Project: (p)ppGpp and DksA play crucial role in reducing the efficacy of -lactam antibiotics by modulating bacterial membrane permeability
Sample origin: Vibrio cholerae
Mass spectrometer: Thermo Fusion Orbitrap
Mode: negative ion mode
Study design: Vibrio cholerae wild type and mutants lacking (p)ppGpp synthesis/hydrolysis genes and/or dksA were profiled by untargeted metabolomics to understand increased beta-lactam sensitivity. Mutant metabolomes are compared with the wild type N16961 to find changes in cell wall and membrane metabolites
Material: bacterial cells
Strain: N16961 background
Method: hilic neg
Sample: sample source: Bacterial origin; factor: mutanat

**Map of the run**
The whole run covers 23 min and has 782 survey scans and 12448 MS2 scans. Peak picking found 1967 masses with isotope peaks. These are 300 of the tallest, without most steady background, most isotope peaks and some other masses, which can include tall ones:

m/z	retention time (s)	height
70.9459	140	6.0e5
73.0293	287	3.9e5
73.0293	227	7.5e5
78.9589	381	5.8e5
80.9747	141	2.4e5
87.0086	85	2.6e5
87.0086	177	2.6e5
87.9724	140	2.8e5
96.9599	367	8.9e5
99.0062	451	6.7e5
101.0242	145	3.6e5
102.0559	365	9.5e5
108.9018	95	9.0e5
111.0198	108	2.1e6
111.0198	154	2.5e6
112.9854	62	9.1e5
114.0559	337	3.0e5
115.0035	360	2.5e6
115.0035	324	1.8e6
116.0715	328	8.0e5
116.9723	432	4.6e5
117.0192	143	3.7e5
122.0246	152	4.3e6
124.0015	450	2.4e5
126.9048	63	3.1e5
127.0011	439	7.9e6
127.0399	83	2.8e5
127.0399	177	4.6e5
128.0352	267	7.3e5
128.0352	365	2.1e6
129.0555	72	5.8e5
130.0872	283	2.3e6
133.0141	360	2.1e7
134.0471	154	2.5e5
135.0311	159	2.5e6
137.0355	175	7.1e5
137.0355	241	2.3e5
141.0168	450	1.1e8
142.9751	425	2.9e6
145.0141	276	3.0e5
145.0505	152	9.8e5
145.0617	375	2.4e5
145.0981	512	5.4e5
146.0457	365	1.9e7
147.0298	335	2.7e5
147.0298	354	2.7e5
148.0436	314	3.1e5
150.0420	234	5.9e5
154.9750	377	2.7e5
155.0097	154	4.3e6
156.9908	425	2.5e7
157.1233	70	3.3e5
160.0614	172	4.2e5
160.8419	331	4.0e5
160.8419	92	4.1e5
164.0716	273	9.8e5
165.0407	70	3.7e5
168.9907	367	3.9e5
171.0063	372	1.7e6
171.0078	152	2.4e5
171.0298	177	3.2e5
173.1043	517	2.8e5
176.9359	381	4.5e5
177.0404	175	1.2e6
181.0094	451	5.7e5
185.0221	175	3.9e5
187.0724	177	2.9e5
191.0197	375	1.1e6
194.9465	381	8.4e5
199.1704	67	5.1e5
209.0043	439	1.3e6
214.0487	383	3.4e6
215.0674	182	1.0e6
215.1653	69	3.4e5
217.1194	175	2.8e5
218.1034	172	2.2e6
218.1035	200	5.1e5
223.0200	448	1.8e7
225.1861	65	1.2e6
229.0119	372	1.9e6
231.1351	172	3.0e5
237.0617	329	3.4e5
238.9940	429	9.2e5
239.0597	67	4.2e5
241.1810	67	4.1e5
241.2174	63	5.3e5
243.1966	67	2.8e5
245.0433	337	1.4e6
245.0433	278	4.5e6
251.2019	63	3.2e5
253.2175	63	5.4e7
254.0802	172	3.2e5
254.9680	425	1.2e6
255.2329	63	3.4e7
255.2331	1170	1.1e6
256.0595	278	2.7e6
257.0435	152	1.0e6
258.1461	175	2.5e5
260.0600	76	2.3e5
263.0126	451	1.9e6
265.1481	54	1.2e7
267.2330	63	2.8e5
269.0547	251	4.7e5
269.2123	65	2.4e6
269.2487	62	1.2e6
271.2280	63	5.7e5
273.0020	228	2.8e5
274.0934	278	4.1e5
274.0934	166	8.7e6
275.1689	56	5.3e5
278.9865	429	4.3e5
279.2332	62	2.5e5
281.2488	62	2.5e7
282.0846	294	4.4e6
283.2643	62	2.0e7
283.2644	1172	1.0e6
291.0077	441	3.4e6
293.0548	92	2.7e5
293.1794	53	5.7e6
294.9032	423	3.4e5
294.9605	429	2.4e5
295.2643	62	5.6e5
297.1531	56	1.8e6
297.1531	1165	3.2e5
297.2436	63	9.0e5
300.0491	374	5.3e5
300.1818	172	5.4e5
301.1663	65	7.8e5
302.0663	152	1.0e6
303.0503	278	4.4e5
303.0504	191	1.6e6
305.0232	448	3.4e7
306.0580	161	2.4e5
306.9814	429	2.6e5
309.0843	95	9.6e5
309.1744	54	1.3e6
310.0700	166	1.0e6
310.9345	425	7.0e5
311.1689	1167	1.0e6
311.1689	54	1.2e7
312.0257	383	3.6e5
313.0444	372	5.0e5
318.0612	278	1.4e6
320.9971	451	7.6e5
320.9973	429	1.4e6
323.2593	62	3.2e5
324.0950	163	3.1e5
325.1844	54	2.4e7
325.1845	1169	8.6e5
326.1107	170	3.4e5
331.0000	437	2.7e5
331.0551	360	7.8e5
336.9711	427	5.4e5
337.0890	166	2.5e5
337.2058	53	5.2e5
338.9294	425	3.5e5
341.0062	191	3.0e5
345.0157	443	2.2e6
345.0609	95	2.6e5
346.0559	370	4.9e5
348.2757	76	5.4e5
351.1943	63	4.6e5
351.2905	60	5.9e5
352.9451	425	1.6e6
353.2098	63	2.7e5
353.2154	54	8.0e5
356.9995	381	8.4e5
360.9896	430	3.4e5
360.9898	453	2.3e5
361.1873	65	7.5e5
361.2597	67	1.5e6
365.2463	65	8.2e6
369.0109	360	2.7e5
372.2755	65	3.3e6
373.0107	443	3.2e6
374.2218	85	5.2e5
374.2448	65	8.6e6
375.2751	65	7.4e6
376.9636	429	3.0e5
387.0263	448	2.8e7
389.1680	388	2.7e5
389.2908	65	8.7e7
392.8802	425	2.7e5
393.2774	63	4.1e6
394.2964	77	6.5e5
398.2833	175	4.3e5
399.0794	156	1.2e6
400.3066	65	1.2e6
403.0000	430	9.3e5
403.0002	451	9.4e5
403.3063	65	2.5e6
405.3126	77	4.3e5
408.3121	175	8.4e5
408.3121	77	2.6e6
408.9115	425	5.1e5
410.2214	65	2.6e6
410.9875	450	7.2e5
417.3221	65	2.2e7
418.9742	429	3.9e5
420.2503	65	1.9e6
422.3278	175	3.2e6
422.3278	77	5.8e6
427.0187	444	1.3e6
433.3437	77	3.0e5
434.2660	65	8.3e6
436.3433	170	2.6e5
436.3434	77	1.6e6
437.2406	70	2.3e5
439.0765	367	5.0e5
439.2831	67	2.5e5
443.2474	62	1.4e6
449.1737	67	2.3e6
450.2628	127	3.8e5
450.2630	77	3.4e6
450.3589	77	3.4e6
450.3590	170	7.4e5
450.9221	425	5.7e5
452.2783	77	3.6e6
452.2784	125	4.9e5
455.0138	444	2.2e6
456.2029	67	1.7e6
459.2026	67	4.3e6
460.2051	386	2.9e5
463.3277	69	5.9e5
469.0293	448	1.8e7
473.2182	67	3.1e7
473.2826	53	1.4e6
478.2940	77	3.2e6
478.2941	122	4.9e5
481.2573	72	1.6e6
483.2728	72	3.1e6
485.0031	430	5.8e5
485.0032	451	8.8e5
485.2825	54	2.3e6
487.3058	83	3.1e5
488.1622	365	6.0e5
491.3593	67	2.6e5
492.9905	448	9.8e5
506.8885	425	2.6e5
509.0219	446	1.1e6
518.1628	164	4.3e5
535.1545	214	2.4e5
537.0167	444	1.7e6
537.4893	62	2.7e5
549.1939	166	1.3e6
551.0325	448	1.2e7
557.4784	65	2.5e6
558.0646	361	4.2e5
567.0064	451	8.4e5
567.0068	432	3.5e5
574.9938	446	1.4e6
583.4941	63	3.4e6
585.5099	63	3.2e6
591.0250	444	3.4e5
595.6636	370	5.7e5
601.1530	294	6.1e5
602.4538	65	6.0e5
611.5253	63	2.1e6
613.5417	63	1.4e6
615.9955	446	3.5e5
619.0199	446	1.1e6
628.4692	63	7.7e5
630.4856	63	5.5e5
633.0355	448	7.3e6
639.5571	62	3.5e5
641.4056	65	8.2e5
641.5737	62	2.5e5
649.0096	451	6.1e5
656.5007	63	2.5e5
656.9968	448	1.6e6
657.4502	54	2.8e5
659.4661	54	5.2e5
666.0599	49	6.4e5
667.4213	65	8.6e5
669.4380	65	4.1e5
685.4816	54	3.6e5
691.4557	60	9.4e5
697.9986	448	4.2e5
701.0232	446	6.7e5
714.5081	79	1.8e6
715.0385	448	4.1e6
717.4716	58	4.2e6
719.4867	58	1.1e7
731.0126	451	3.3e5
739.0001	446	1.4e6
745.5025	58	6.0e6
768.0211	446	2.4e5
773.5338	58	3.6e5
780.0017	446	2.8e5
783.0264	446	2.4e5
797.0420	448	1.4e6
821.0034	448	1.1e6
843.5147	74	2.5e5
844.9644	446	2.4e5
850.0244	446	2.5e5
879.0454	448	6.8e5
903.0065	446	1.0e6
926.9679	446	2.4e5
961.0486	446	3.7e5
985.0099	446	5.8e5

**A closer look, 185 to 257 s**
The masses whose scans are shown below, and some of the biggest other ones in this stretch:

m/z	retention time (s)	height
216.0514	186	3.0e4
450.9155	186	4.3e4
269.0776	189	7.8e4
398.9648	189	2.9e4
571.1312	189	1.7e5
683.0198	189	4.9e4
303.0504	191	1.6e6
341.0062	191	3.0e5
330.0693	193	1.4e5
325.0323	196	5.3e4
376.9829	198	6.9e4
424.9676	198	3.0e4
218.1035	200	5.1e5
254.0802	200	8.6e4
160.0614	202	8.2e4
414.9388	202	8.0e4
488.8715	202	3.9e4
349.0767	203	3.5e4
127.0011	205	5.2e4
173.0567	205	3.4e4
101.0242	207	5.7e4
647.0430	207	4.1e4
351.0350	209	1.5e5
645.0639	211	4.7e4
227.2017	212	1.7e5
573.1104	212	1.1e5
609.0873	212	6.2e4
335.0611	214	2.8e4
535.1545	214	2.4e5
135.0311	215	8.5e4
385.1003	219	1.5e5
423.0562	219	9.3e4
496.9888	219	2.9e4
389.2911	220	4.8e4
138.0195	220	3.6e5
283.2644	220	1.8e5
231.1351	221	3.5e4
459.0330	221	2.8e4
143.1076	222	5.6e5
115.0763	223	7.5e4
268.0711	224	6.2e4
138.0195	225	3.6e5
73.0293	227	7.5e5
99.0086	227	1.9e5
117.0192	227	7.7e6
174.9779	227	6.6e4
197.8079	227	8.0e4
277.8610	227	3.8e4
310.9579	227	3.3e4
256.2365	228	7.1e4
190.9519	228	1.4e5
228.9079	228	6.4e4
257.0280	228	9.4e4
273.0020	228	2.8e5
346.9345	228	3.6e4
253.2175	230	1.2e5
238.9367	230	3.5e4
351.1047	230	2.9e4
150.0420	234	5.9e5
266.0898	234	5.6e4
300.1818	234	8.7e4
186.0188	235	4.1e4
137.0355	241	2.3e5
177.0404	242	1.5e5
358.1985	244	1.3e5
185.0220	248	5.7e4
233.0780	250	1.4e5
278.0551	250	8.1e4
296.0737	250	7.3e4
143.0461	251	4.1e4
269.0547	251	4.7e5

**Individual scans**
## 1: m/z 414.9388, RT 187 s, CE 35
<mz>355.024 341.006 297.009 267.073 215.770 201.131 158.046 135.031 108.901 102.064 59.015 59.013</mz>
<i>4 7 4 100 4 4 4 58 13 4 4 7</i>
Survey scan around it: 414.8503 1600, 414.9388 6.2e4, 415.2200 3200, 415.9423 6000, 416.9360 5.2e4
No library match. No formula scored well.

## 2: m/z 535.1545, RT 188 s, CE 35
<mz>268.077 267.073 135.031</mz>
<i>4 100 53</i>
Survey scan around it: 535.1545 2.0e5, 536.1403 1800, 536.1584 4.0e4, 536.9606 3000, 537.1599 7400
The ion is C20H23N8O10-. (p = 0.99). Class: Purine nucleosides.
Assigned peaks: 135.031 C5H3N4O-

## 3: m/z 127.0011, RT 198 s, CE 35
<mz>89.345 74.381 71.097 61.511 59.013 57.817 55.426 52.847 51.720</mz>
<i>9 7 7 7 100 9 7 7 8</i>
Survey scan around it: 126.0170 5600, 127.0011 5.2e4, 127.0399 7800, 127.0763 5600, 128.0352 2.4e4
C3H4NaO4-; most likely C3H6O4 as [M+Na-2H]-. No structure assigned. Another ion of the same compound would help confirm this. (p = 0.81).
Assigned peaks: 59.013 C2H3O2- (CHNaO2 lost)

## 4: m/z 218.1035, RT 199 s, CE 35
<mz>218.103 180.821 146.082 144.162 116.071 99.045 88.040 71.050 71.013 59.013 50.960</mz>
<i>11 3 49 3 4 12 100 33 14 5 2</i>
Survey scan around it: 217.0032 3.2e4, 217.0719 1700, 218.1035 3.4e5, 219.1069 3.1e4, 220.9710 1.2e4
[M-H]-, C9H17NO5, CC(C)(CO)C(O)C(=O)NCCC(=O)O, pantothenic acid [level 2]. Belongs to Organic oxygen compounds > Organooxygen compounds.
Assigned peaks: 218.103 precursor; 146.082 C6H12NO3- (*NC(=O)C(O)C(C)(C)CO); 116.071 C5H10NO2- (C4H6O3 lost); 99.045 C5H7O2- (C4H9NO3 lost); 88.040 C3H6NO2- (C6H10O3 lost); 71.050 C4H7O- (*C(C)(C)CO); 71.013 C3H3O2- (C6H13NO3 lost); 59.013 C2H3O2- acetate or sugar cross-ring ion

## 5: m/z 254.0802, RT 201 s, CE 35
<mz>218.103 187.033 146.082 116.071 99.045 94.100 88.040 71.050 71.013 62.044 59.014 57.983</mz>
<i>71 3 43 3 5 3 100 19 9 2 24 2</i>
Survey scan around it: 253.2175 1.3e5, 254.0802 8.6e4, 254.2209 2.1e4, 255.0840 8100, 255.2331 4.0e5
Elutes with scan 4, and the two masses fit one molecule, C9H17NO5, as [M-H]- there and [M+Cl]- here. Best structure, with high confidence: pantothenic acid, CC(C)(CO)C(O)C(=O)NCCC(=O)O (C9H17NO5, [M+Cl]-). (p = 0.96). Class: Organooxygen compounds.
Ranked candidates for C9H17NO5 [M+Cl]-: pantothenic acid, CC(C)(CO)C(O)C(=O)NCCC(=O)O (96%); not listed (4%)
Assigned peaks: 218.103 C9H16NO5- (HCl lost); 146.082 C6H12NO3- (*NC(=O)C(O)C(C)(C)CO); 99.045 C5H7O2- (C4H10ClNO3 lost); 88.040 C3H6NO2- (C6H11ClO3 lost); 71.050 C4H7O- (*C(C)(C)CO); 71.013 C3H3O2- (C6H14ClNO3 lost); 59.014 C2H3O2- acetate or sugar cross-ring ion

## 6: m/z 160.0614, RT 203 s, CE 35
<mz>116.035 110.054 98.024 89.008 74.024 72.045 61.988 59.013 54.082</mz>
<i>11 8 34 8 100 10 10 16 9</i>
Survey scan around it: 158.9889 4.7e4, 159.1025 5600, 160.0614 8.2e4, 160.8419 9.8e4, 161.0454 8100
The ion is C6H10NO4-. (p = 1.00). Class: Carboxylic acids and derivatives.
Assigned peaks: 116.035 C4H6NO3- (C2H4O lost); 98.024 C4H4NO2- (C2H6O2 lost); 74.024 C2H4NO2- (C4H6O2 lost); 72.045 C3H6NO- (C3H4O3 lost); 59.013 C2H3O2- (C4H7NO2 lost)

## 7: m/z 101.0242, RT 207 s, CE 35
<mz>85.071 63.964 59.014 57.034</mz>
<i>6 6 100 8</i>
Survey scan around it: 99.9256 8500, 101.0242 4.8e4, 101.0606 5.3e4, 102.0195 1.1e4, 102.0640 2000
The ion is C4H5O3-. (p = 0.91).
Assigned peaks: 59.014 C2H3O2- (C2H2O lost); 57.034 C3H5O- (CO2 lost)

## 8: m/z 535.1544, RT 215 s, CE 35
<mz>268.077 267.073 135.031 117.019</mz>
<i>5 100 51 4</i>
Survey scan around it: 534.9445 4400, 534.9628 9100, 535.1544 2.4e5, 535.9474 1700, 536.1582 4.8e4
The ion is C20H23N8O10-. (p = 0.99). Class: Purine nucleosides.
Assigned peaks: 135.031 C5H3N4O-; 117.019 C4H5O4-

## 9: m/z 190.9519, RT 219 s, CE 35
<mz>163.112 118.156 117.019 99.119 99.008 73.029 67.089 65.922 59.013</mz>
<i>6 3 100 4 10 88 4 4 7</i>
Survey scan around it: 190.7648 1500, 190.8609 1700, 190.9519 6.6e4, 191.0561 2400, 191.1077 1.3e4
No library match. No formula scored well.

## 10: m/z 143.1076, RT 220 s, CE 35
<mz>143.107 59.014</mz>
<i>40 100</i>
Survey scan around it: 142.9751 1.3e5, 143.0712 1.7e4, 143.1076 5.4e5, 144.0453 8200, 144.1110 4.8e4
C8H15O2-; most likely C8H16O2 as [M-H]-. No structure assigned. (p = 0.83).
Ranked candidates for C8H16O2 [M-H]-: Hexyl acetate, CCCCCCOC(C)=O (25%); not listed (75%)
Assigned peaks: 143.107 precursor; 59.014 C2H3O2- (C6H12 lost)

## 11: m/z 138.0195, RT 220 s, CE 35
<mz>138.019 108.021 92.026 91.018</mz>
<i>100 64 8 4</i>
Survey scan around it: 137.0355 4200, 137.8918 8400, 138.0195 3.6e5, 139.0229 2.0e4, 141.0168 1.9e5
C6H4NO3-; most likely C6H5NO3 as [M-H]-. No structure assigned.

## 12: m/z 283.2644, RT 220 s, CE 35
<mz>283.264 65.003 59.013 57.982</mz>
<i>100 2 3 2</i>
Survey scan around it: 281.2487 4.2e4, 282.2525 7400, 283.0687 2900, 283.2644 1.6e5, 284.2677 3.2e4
C18H35O2-; most likely C18H36O2 as [M-H]-. No structure assigned.

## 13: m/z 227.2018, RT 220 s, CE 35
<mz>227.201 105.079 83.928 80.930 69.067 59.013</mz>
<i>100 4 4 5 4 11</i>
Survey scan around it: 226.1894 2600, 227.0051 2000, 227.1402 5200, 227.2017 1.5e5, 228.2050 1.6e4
The ion is C14H27O2-.

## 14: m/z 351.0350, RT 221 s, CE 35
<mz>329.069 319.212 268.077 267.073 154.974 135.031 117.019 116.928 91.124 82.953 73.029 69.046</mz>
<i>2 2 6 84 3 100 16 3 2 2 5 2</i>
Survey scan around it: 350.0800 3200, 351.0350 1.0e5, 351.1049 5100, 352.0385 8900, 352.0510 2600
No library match. No formula scored well.

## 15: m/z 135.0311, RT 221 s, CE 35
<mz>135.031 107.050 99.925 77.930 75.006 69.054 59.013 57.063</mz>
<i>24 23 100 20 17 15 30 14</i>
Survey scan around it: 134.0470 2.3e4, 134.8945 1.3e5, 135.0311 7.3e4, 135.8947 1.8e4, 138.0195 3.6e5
Tentative composition C5H3N4O-. This scan alone may not settle the call. The spectrum may be mixed.

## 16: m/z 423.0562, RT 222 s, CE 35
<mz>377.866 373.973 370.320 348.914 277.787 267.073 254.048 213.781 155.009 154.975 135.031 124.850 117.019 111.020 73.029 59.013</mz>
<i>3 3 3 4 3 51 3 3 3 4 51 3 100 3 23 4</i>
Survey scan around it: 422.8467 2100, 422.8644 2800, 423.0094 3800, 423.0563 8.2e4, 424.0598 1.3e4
Formula only (level 4): C12H17N4O11P, [M-H]-.
Assigned peaks: 267.073 C10H11N4O5- (C2H5O6P lost); 154.975 C2H4O6P-; 135.031 C5H3N4O-; 117.019 C4H5O4-; 73.029 C3H5O2-; 59.013 C2H3O2-

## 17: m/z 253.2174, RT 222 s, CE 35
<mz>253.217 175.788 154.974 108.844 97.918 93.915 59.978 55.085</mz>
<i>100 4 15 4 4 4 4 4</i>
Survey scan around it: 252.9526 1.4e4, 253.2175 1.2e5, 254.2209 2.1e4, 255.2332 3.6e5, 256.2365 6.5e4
Tentative composition C16H29O2-.

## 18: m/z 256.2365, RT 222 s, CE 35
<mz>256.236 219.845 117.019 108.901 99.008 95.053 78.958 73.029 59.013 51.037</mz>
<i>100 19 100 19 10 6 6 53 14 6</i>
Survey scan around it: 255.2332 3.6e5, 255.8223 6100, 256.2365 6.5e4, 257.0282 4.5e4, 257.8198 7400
The ion is C16H31O2-. What was isolated is the M+1 isotope of that ion.

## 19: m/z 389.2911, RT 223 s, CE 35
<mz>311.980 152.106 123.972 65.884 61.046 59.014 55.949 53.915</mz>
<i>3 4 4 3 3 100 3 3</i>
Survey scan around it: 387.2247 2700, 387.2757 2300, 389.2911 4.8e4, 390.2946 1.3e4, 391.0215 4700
Tentative composition C21H41O6-. (p = 0.84).
Assigned peaks: 59.014 C2H3O2-

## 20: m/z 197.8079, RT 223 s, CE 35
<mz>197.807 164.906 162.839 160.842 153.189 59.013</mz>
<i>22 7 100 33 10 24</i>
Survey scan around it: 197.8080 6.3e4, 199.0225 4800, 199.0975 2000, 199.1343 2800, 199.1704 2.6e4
Likely inorganic or metal-containing ion. (p = 0.80)

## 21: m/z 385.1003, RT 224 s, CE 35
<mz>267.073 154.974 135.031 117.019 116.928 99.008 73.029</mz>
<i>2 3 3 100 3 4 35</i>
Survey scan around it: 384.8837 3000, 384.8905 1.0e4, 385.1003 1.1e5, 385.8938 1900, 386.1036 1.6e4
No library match. No formula scored well.

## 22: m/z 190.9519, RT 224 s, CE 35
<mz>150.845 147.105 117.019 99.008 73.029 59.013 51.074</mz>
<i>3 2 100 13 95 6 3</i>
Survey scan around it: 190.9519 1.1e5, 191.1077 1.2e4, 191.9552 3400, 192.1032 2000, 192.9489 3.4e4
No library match. No formula scored well.

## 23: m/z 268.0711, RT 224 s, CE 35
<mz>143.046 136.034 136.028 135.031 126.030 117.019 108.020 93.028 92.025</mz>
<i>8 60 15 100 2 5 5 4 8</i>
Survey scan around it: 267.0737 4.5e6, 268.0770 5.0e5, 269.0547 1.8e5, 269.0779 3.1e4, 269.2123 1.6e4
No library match. No formula scored well. The spectrum may be mixed.

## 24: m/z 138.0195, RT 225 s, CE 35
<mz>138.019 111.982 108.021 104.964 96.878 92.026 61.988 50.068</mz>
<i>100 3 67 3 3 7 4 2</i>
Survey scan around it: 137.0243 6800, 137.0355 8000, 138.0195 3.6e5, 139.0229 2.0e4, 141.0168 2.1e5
C6H4NO3-; most likely C6H5NO3 as [M-H]-. No structure assigned.

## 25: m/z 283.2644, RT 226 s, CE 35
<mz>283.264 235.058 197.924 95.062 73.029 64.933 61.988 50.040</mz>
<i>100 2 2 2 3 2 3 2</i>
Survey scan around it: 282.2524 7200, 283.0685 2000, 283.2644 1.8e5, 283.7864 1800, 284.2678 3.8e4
Tentative composition C18H35O2-.

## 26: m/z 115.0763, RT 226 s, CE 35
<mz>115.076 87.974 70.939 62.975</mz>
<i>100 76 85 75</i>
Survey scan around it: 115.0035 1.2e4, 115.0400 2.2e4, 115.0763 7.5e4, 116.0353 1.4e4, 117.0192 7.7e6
Tentative composition C6H11O2-. This scan alone may not settle the call. Some main peaks are unassigned, so the spectrum may be mixed.

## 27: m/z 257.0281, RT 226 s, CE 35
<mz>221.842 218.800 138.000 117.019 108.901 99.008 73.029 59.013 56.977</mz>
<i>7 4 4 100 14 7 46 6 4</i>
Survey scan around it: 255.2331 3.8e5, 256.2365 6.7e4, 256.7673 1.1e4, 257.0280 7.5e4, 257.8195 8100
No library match. No formula scored well.

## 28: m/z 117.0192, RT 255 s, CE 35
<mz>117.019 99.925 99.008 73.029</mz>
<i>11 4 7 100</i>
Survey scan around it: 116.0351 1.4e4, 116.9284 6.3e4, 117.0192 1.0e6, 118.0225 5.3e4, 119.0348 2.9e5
Likely Succinic acid, O=C(O)CCC(=O)O (C4H6O4, [M-H]-). (p = 0.72).
Ranked candidates for C4H6O4 [M-H]-: Succinic acid, O=C(O)CCC(=O)O (72%); not listed (28%)
Assigned peaks: 117.019 precursor; 99.008 C4H3O3- (H2O lost); 73.029 C3H5O2- (CO2 lost)

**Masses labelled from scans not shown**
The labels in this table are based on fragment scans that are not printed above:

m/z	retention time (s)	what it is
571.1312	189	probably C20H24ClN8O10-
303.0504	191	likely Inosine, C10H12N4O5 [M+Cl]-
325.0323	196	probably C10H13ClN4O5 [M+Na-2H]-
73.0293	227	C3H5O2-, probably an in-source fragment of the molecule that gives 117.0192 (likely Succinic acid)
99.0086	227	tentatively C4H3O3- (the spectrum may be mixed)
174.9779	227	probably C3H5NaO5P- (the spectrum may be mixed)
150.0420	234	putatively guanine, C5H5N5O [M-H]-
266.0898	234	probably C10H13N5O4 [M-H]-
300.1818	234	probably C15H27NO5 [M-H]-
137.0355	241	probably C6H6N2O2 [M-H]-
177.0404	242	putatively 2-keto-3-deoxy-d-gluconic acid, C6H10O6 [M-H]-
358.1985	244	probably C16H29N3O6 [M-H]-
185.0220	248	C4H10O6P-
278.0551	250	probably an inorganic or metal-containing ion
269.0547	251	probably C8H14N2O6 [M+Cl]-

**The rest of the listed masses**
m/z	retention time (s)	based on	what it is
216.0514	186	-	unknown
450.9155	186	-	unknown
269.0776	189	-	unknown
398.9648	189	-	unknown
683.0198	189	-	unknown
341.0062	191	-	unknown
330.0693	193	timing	probably [M+NO3]- of the molecule that gives 303.0504 (likely Inosine)
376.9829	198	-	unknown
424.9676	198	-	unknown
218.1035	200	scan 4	putatively pantothenic acid, C9H17NO5 [M-H]-
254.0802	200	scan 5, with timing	probably [M+Cl]- of the molecule that gives 218.1035 (putatively pantothenic acid)
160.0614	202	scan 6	C6H10NO4-
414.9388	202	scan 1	unknown
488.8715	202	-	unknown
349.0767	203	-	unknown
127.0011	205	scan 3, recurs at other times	probably C3H6O4 [M+Na-2H]- (perhaps background, or a peak's tail)
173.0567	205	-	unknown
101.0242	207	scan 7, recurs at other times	C4H5O3- (perhaps background, or a peak's tail)
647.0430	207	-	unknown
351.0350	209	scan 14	unknown
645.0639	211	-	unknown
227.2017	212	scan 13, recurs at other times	probably C14H27O2- (perhaps background, or a peak's tail)
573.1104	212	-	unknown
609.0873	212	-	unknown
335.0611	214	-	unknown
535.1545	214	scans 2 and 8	C20H23N8O10-
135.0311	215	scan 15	tentatively C5H3N4O- (the spectrum may be mixed)
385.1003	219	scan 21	unknown
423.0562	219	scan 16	probably C12H17N4O11P [M-H]-
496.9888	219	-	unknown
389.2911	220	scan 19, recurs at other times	tentatively C21H41O6- (perhaps background, or a peak's tail)
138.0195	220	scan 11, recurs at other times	probably C6H5NO3 [M-H]- (perhaps background, or a peak's tail)
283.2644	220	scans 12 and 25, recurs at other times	probably C18H36O2 [M-H]- (perhaps background, or a peak's tail)
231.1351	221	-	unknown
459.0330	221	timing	probably [M+Cl]- of the molecule that gives 423.0562 (C12H17N4O11P)
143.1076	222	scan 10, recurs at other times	probably C8H16O2 [M-H]- (perhaps background, or a peak's tail)
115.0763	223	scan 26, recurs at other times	tentatively C6H11O2- (the spectrum may be mixed) (perhaps background, or a peak's tail)
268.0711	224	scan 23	unknown
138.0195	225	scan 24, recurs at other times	probably C6H5NO3 [M-H]- (perhaps background, or a peak's tail)
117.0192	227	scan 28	likely Succinic acid, C4H6O4 [M-H]-
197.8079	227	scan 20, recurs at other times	probably an inorganic or metal-containing ion (perhaps background, or a peak's tail)
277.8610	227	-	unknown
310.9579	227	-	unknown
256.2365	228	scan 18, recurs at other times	perhaps an isotope peak of C16H31O2- (perhaps background, or a peak's tail)
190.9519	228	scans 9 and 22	unknown
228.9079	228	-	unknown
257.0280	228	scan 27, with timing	probably [2M+Na-2H]- of the molecule that gives 117.0192 (likely Succinic acid)
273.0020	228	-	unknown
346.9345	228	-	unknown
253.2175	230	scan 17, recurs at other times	tentatively C16H29O2- (perhaps background, or a peak's tail)
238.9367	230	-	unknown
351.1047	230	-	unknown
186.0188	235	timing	probably [M+Cl]- of the molecule that gives 150.0420 (putatively guanine)
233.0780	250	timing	probably [M-H]- of the molecule that gives 269.0547 (C8H14N2O6)
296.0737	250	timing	probably [M+NO3]- of the molecule that gives 269.0547 (C8H14N2O6)
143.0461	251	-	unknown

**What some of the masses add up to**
- At 191 s, 2 masses probably come from one molecule, likely Inosine (C10H12N4O5): 303.0504 [M+Cl]- and 330.0693 [M+NO3]-.
- At 200 s, 2 masses probably come from one molecule, putatively pantothenic acid (C9H17NO5): 218.1035 [M-H]- and 254.0802 [M+Cl]-.
- At 219 s, 2 masses probably come from one molecule, C12H17N4O11P: 423.0562 [M-H]- and 459.0330 [M+Cl]-.
- At 227 s, 3 masses probably come from one molecule, likely Succinic acid (C4H6O4): 117.0192 [M-H]-, 257.0280 [2M+Na-2H]- and 73.0293 fragment.
- At 234 s, 2 masses probably come from one molecule, putatively guanine (C5H5N5O): 150.0420 [M-H]- and 186.0188 [M+Cl]-.
- At 251 s, 3 masses probably come from one molecule, C8H14N2O6: 269.0547 [M+Cl]-, 233.0780 [M-H]- and 296.0737 [M+NO3]-.